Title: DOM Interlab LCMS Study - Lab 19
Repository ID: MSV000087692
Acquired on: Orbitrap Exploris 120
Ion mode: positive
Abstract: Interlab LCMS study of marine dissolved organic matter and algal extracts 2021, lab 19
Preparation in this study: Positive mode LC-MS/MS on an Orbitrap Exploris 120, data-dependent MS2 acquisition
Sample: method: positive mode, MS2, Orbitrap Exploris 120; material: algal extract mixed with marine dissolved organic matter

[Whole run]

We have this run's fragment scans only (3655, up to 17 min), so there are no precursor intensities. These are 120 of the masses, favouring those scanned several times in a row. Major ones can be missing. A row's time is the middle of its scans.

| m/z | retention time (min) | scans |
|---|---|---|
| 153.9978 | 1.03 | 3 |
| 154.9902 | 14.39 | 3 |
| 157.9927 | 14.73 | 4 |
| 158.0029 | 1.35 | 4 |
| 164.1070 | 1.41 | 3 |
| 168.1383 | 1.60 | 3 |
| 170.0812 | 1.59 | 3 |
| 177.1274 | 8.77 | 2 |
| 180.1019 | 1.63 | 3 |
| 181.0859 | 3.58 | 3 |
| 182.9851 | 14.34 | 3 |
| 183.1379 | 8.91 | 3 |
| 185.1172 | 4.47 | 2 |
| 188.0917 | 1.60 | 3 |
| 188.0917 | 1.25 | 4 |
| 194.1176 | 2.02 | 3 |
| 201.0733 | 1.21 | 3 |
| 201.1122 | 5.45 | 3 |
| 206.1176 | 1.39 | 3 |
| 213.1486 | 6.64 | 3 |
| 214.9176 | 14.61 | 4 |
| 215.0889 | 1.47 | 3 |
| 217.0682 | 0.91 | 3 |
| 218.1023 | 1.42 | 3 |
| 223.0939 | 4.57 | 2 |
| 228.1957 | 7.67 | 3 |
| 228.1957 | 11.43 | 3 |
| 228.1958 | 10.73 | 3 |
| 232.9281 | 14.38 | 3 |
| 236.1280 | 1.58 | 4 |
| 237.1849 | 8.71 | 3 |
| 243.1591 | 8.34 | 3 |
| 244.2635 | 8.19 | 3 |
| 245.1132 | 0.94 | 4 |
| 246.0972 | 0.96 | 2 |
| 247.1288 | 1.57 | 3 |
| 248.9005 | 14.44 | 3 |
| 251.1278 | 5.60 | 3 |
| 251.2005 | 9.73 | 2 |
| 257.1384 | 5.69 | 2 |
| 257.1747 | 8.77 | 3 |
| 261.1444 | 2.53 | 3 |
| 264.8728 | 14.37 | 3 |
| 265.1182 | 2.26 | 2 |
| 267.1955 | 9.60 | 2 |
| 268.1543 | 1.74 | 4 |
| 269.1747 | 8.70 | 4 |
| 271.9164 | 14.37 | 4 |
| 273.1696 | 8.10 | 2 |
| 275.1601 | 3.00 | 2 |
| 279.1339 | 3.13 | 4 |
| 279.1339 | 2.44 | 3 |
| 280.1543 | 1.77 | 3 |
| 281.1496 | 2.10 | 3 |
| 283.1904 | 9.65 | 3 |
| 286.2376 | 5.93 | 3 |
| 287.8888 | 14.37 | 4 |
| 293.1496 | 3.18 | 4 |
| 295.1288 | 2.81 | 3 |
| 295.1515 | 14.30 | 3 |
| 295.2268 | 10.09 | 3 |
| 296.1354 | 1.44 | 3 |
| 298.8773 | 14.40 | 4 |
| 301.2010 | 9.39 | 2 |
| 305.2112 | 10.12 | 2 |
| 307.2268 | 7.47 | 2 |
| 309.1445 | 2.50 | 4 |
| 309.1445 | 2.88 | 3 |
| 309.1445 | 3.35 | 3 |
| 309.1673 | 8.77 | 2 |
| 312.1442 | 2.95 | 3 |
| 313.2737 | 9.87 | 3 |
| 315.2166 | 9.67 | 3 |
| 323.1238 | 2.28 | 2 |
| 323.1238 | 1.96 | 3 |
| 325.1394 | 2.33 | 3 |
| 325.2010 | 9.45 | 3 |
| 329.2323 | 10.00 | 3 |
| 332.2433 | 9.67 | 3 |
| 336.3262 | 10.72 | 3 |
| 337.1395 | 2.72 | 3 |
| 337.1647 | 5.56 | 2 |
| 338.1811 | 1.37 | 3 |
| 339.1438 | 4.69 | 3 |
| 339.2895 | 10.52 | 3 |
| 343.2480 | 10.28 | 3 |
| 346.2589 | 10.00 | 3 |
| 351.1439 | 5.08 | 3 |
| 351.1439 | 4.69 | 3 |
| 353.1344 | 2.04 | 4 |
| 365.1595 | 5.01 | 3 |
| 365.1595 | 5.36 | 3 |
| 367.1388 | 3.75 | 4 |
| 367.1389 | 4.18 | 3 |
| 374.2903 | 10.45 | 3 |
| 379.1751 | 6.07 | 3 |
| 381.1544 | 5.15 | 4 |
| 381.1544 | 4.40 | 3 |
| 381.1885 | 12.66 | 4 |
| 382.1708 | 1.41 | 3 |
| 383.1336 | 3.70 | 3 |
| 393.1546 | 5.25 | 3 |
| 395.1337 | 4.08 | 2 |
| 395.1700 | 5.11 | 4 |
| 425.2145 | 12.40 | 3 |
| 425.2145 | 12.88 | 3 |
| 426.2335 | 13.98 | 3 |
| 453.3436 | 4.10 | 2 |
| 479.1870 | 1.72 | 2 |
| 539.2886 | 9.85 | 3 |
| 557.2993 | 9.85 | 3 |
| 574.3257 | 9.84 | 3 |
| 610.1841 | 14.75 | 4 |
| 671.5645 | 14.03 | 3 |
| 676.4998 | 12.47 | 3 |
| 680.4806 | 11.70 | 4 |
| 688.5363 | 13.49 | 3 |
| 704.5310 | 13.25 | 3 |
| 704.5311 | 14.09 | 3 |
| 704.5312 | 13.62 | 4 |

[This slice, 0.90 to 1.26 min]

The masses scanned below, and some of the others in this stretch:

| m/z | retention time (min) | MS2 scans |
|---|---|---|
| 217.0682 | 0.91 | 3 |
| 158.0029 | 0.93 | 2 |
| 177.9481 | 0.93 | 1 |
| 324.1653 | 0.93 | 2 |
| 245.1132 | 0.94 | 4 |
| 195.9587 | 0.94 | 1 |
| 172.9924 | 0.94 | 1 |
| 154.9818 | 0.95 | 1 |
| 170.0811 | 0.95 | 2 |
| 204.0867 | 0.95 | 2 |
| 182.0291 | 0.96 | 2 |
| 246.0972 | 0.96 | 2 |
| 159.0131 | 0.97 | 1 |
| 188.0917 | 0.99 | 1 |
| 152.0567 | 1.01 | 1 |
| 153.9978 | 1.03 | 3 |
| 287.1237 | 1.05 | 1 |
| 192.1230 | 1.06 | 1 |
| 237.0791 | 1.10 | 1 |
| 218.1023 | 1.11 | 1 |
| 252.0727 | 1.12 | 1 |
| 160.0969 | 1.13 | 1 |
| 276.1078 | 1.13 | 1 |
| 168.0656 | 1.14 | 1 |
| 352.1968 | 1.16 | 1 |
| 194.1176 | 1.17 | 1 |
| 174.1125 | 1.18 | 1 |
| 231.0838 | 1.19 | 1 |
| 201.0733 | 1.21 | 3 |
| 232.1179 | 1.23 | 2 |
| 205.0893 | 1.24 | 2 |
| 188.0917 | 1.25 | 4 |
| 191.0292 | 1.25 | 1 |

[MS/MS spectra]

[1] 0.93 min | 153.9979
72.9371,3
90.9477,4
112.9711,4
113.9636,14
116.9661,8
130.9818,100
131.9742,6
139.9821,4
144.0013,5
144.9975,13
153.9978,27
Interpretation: Likely inorganic or metal-containing ion.

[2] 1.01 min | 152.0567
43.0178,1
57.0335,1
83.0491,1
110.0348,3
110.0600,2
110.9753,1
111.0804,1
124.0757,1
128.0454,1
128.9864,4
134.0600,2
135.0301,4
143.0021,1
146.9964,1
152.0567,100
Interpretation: The ion is C5H6N5O+.

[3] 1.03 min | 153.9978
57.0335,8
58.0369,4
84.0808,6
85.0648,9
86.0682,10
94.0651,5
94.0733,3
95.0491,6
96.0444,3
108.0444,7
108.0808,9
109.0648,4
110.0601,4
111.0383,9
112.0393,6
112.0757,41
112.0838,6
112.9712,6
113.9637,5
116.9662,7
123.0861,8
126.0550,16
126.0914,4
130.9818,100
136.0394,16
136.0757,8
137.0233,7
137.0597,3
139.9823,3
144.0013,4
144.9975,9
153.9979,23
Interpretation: Likely inorganic or metal-containing ion. This scan alone may not settle the call.

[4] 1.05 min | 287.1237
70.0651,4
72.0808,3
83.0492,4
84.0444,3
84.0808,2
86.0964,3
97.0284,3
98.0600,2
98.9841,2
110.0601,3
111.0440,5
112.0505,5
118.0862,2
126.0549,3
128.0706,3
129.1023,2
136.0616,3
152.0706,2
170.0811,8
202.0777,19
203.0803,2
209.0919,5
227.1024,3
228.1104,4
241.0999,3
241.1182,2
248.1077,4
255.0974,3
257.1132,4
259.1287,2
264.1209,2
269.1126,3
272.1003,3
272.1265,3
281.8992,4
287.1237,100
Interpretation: The ion is C12H19N2O6+. This ion alone may not settle the call.
Annotated peaks: 70.0651 = C4H8N+; 72.0808 = C4H10N+; 83.0492 = C5H7O+; 84.0444 = C4H6NO+; 84.0808 = C5H10N+; 86.0964 = C5H12N+; 97.0284 = C5H5O2+; 98.0600 = C5H8NO+; 110.0601 = C6H8NO+; 111.0440 = C6H7O2+; 118.0862 = C5H12NO2+; 126.0549 = C6H8NO2+; 128.0706 = C6H10NO2+; 129.1023 = C6H13N2O+; 152.0706 = C8H10NO2+; 170.0811 = C8H12NO3+; 209.0919 = C10H13N2O3+ (loss of C2H6O3); 227.1024 = C10H15N2O4+ (loss of C2H4O2); 228.1104 = C10H16N2O4+•; 241.1182 = C11H17N2O4+ (loss of CH2O2); 255.0974 = C11H15N2O5+ (loss of CH4O); 257.1132 = C11H17N2O5+ (loss of CH2O); 259.1287 = C11H19N2O5+ (loss of CO); 269.1126 = C12H17N2O5+ (loss of H2O); 272.1003 = C11H16N2O6+•; 287.1237 = C12H19N2O6+ precursor

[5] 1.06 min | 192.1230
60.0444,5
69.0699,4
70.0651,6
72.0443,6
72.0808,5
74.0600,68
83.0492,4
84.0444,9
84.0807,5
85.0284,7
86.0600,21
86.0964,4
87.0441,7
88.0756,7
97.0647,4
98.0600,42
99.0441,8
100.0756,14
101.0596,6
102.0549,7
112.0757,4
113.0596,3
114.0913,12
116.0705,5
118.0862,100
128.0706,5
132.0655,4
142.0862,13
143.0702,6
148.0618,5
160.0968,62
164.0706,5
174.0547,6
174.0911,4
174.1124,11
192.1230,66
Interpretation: The ion is C8H18NO4+.
Annotated peaks: 60.0444 = C2H6NO+; 70.0651 = C4H8N+; 72.0443 = C3H6NO+; 72.0808 = C4H10N+; 74.0600 = C3H8NO+; 84.0444 = C4H6NO+; 84.0807 = C5H10N+; 85.0284 = C4H5O2+; 86.0600 = C4H8NO+; 86.0964 = C5H12N+; 87.0441 = C4H7O2+; 88.0756 = C4H10NO+; 98.0600 = C5H8NO+; 99.0441 = C5H7O2+; 100.0756 = C5H10NO+ (loss of C3H8O3); 101.0596 = C5H9O2+ (loss of C3H9NO2); 102.0549 = C4H8NO2+ (loss of C4H10O2); 112.0757 = C6H10NO+; 114.0913 = C6H12NO+ (loss of C2H6O3); 116.0705 = C5H10NO2+ (loss of C3H8O2); 118.0862 = C5H12NO2+ (loss of C3H6O2); 128.0706 = C6H10NO2+; 132.0655 = C5H10NO3+ (loss of C3H8O); 142.0862 = C7H12NO2+; 143.0702 = C7H11O3+; 160.0968 = C7H14NO3+ (loss of CH4O); 174.1124 = C8H16NO3+ (loss of H2O); 192.1230 = C8H18NO4+ precursor

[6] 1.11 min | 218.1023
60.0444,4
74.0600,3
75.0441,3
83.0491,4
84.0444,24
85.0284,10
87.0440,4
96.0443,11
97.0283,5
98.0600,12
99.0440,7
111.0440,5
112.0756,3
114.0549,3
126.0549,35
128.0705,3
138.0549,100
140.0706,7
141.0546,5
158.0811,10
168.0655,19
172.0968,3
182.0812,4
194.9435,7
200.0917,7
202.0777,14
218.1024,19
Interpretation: The ion is C9H16NO5+.
Annotated peaks: 83.0491 = C5H7O+; 84.0444 = C4H6NO+; 85.0284 = C4H5O2+; 96.0443 = C5H6NO+; 97.0283 = C5H5O2+; 98.0600 = C5H8NO+; 99.0440 = C5H7O2+; 111.0440 = C6H7O2+; 126.0549 = C6H8NO2+ (loss of C3H8O3); 138.0549 = C7H8NO2+; 140.0706 = C7H10NO2+ (loss of C2H6O3); 141.0546 = C7H9O3+ (loss of C2H7NO2); 158.0811 = C7H12NO3+ (loss of C2H4O2); 168.0655 = C8H10NO3+; 200.0917 = C9H14NO4+ (loss of H2O); 218.1024 = C9H16NO5+ precursor

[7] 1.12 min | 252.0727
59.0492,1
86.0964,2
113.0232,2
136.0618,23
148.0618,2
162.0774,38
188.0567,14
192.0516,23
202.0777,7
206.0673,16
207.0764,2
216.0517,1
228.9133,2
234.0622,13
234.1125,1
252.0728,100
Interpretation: Tentatively 2-(9H-purin-6-ylamino)butanedioic acid, O=C(O)CC(Nc1ncnc2[nH]cnc12)C(=O)O (C9H9N5O4, [M+H]+).
Possible structures for C9H9N5O4 [M+H]+ (probability): 2-(9H-purin-6-ylamino)butanedioic acid, O=C(O)CC(Nc1ncnc2[nH]cnc12)C(=O)O: 0.69; other: 0.31
Annotated peaks: 113.0232 = C5H5O3+; 136.0618 = C5H6N5+; 148.0618 = C6H6N5+; 162.0774 = C7H8N5+ (loss of C2H2O4); 188.0567 = C8H6N5O+ (loss of CH2O2 + H2O); 192.0516 = C7H6N5O2+ (loss of C2H4O2); 206.0673 = C8H8N5O2+ (loss of CH2O2); 234.0622 = C9H8N5O3+ (loss of H2O); 252.0728 = C9H10N5O4+ precursor

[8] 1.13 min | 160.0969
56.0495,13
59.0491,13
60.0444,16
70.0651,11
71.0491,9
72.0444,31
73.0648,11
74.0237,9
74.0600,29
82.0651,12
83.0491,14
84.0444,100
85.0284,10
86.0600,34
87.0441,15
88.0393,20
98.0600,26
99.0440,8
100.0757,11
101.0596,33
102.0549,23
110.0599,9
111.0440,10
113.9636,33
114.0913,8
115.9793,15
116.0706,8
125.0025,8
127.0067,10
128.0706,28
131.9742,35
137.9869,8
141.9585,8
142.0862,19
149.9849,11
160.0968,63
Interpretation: The ion is C7H14NO3+. Possibly formed in the source.
Annotated peaks: 56.0495 = C3H6N+; 59.0491 = C3H7O+; 60.0444 = C2H6NO+; 70.0651 = C4H8N+ (loss of C3H6O3); 71.0491 = C4H7O+ (loss of C3H7NO2); 72.0444 = C3H6NO+ (loss of C4H8O2); 73.0648 = C4H9O+ (loss of C3H5NO2); 74.0237 = C2H4NO2+ (loss of C5H10O); 74.0600 = C3H8NO+ (loss of C4H6O2); 82.0651 = C5H8N+ (loss of C2H6O3); 83.0491 = C5H7O+ (loss of C2H7NO2); 84.0444 = C4H6NO+ (loss of C3H8O2); 85.0284 = C4H5O2+ (loss of C3H9NO); 86.0600 = C4H8NO+ (loss of C3H6O2); 87.0441 = C4H7O2+ (loss of C3H7NO); 88.0393 = C3H6NO2+ (loss of C4H8O); 98.0600 = C5H8NO+ (loss of C2H6O2); 99.0440 = C5H7O2+ (loss of C2H7NO); 100.0757 = C5H10NO+ (loss of C2H4O2); 101.0596 = C5H9O2+ (loss of C2H5NO); 102.0549 = C4H8NO2+ (loss of C3H6O); 110.0599 = C6H8NO+; 111.0440 = C6H7O2+; 114.0913 = C6H12NO+ (loss of CH2O2); 116.0706 = C5H10NO2+ (loss of C2H4O); 128.0706 = C6H10NO2+ (loss of CH4O); 142.0862 = C7H12NO2+ (loss of H2O); 160.0968 = C7H14NO3+ precursor

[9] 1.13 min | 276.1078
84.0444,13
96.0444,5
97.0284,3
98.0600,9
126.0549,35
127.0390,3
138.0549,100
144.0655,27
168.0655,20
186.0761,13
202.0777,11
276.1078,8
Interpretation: The ion is C11H18NO7+. Class: Organooxygen compounds.
Annotated peaks: 84.0444 = C4H6NO+; 96.0444 = C5H6NO+; 98.0600 = C5H8NO+; 126.0549 = C6H8NO2+; 138.0549 = C7H8NO2+; 144.0655 = C6H10NO3+; 168.0655 = C8H10NO3+; 186.0761 = C8H12NO4+ (loss of C3H6O3); 276.1078 = C11H18NO7+ precursor

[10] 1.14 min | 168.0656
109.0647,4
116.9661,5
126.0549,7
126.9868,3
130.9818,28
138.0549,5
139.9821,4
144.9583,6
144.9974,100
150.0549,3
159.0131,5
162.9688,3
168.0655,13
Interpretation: Best ion formula, uncertain: C8H10NO3+. Possibly formed in the source. Some main peaks are unassigned, so the spectrum may be mixed.

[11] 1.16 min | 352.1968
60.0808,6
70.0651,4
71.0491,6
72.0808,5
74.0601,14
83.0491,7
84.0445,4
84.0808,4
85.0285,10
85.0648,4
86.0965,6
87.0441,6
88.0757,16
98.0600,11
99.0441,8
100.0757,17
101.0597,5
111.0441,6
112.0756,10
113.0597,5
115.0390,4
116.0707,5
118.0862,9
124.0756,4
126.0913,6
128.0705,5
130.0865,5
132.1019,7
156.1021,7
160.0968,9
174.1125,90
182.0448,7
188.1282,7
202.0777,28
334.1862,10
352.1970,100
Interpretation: Ion C15H30NO8+, likely [M+H]+ of C15H29NO8; structure open. Class: Organooxygen compounds.
Annotated peaks: 60.0808 = C3H10N+; 70.0651 = C4H8N+; 71.0491 = C4H7O+; 72.0808 = C4H10N+; 74.0601 = C3H8NO+; 83.0491 = C5H7O+; 84.0445 = C4H6NO+; 84.0808 = C5H10N+; 85.0285 = C4H5O2+; 85.0648 = C5H9O+; 86.0965 = C5H12N+; 87.0441 = C4H7O2+; 88.0757 = C4H10NO+; 98.0600 = C5H8NO+; 99.0441 = C5H7O2+; 100.0757 = C5H10NO+; 101.0597 = C5H9O2+; 111.0441 = C6H7O2+; 112.0756 = C6H10NO+; 113.0597 = C6H9O2+; 115.0390 = C5H7O3+; 116.0707 = C5H10NO2+; 118.0862 = C5H12NO2+; 124.0756 = C7H10NO+; 126.0913 = C7H12NO+; 128.0705 = C6H10NO2+; 130.0865 = C6H12NO2+; 132.1019 = C6H14NO2+; 156.1021 = C8H14NO2+; 160.0968 = C7H14NO3+; 174.1125 = C8H16NO3+; 182.0448 = C8H8NO4+; 188.1282 = C9H18NO3+; 334.1862 = C15H28NO7+ (loss of H2O); 352.1970 = C15H30NO8+ precursor

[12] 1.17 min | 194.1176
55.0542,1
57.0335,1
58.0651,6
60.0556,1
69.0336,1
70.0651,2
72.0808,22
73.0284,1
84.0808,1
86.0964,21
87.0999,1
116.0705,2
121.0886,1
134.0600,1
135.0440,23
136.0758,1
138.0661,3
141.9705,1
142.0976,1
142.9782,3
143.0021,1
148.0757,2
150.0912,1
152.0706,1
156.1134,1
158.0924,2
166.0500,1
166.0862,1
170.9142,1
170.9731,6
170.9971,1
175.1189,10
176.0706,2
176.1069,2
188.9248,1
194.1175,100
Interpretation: The ion is C11H16NO2+.
Annotated peaks: 55.0542 = C4H7+; 58.0651 = C3H8N+; 70.0651 = C4H8N+; 72.0808 = C4H10N+; 73.0284 = C3H5O2+; 84.0808 = C5H10N+; 86.0964 = C5H12N+; 116.0705 = C5H10NO2+ (loss of C6H6); 134.0600 = C8H8NO+ (loss of C3H8O); 135.0440 = C8H7O2+ (loss of C3H9N); 136.0758 = C8H10NO+ (loss of C3H6O); 148.0757 = C9H10NO+ (loss of C2H6O); 150.0912 = C9H12NO+ (loss of C2H4O); 152.0706 = C8H10NO2+ (loss of C3H6); 166.0862 = C9H12NO2+ (loss of C2H4); 176.1069 = C11H14NO+ (loss of H2O); 194.1175 = C11H16NO2+ precursor

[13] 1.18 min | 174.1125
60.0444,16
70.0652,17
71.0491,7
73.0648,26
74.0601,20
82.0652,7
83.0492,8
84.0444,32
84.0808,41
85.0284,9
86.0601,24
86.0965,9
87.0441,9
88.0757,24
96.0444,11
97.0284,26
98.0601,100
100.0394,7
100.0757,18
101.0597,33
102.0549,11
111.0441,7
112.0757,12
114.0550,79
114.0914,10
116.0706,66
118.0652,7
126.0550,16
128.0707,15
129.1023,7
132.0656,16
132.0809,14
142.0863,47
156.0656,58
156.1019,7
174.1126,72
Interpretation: The ion is C8H16NO3+. Possibly formed in the source.
Annotated peaks: 60.0444 = C2H6NO+; 70.0652 = C4H8N+; 71.0491 = C4H7O+; 73.0648 = C4H9O+; 74.0601 = C3H8NO+; 82.0652 = C5H8N+ (loss of C3H8O3); 83.0492 = C5H7O+ (loss of C3H9NO2); 84.0444 = C4H6NO+ (loss of C4H10O2); 84.0808 = C5H10N+ (loss of C3H6O3); 85.0284 = C4H5O2+ (loss of C4H11NO); 86.0601 = C4H8NO+ (loss of C4H8O2); 86.0965 = C5H12N+ (loss of C3H4O3); 87.0441 = C4H7O2+ (loss of C4H9NO); 88.0757 = C4H10NO+ (loss of C4H6O2); 96.0444 = C5H6NO+; 97.0284 = C5H5O2+; 98.0601 = C5H8NO+ (loss of C3H8O2); 100.0394 = C4H6NO2+ (loss of C4H10O); 100.0757 = C5H10NO+ (loss of C3H6O2); 101.0597 = C5H9O2+ (loss of C3H7NO); 102.0549 = C4H8NO2+ (loss of C4H8O); 111.0441 = C6H7O2+; 112.0757 = C6H10NO+ (loss of C2H6O2); 114.0550 = C5H8NO2+ (loss of C3H8O); 114.0914 = C6H12NO+ (loss of C2H4O2); 116.0706 = C5H10NO2+ (loss of C3H6O); 126.0550 = C6H8NO2+; 128.0707 = C6H10NO2+ (loss of C2H6O); 132.0656 = C5H10NO3+ (loss of C3H6); 142.0863 = C7H12NO2+ (loss of CH4O); 156.1019 = C8H14NO2+ (loss of H2O); 174.1126 = C8H16NO3+ precursor

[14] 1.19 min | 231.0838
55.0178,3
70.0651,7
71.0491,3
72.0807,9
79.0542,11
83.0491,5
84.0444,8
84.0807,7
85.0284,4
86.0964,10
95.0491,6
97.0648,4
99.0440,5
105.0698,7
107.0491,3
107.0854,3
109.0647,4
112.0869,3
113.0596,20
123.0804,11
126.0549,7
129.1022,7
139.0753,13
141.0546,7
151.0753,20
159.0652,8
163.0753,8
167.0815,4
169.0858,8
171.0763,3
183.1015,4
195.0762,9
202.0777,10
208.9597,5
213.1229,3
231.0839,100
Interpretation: Low-mass fragments fit 171.0763 C7H11N2O3+, 167.0815 C8H11N2O2+, 159.0652 C7H11O4+, 126.0549 C6H8NO2+, 112.0869 C5H10N3+, 107.0854 C8H11+, 107.0491 C7H7O+, 105.0698 C8H9+, 95.0491 C6H7O+, 84.0807 C5H10N+, 84.0444 C4H6NO+, 79.0542 C6H7+, 72.0807 C4H10N+, 71.0491 C4H7O+, 70.0651 C4H8N+, 55.0178 C3H3O+.

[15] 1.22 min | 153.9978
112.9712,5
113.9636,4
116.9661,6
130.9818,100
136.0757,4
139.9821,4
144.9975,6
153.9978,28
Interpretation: Likely inorganic or metal-containing ion.

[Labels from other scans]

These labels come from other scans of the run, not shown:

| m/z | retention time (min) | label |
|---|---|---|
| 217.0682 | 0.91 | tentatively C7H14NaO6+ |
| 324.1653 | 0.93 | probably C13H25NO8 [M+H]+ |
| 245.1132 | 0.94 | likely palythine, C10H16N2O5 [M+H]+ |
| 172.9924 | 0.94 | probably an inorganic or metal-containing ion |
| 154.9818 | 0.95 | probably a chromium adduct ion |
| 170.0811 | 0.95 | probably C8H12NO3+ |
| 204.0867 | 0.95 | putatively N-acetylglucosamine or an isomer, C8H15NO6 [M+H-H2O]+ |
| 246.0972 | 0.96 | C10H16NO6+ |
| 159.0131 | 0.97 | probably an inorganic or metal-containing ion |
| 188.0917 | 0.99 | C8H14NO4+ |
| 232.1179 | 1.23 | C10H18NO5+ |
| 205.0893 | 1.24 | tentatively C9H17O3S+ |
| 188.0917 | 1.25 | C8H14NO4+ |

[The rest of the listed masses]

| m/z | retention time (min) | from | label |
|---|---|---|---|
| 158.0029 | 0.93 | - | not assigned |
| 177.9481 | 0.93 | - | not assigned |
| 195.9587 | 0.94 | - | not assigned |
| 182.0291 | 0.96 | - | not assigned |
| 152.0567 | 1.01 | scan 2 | probably C5H6N5O+ |
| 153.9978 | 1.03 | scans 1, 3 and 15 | probably an inorganic or metal-containing ion |
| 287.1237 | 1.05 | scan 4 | probably C12H19N2O6+ |
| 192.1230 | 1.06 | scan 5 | C8H18NO4+ |
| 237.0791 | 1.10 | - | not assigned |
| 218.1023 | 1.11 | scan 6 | C9H16NO5+ |
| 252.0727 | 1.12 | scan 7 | tentatively 2-(9H-purin-6-ylamino)butanedioic acid, C9H9N5O4 [M+H]+ |
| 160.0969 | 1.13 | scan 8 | C7H14NO3+ |
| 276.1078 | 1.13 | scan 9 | C11H18NO7+ |
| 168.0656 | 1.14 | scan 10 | tentatively C8H10NO3+ (the spectrum may be mixed) |
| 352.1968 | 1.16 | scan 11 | probably C15H29NO8 [M+H]+ |
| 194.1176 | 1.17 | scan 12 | C11H16NO2+ |
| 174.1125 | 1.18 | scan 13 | C8H16NO3+ |
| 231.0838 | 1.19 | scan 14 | not assigned |
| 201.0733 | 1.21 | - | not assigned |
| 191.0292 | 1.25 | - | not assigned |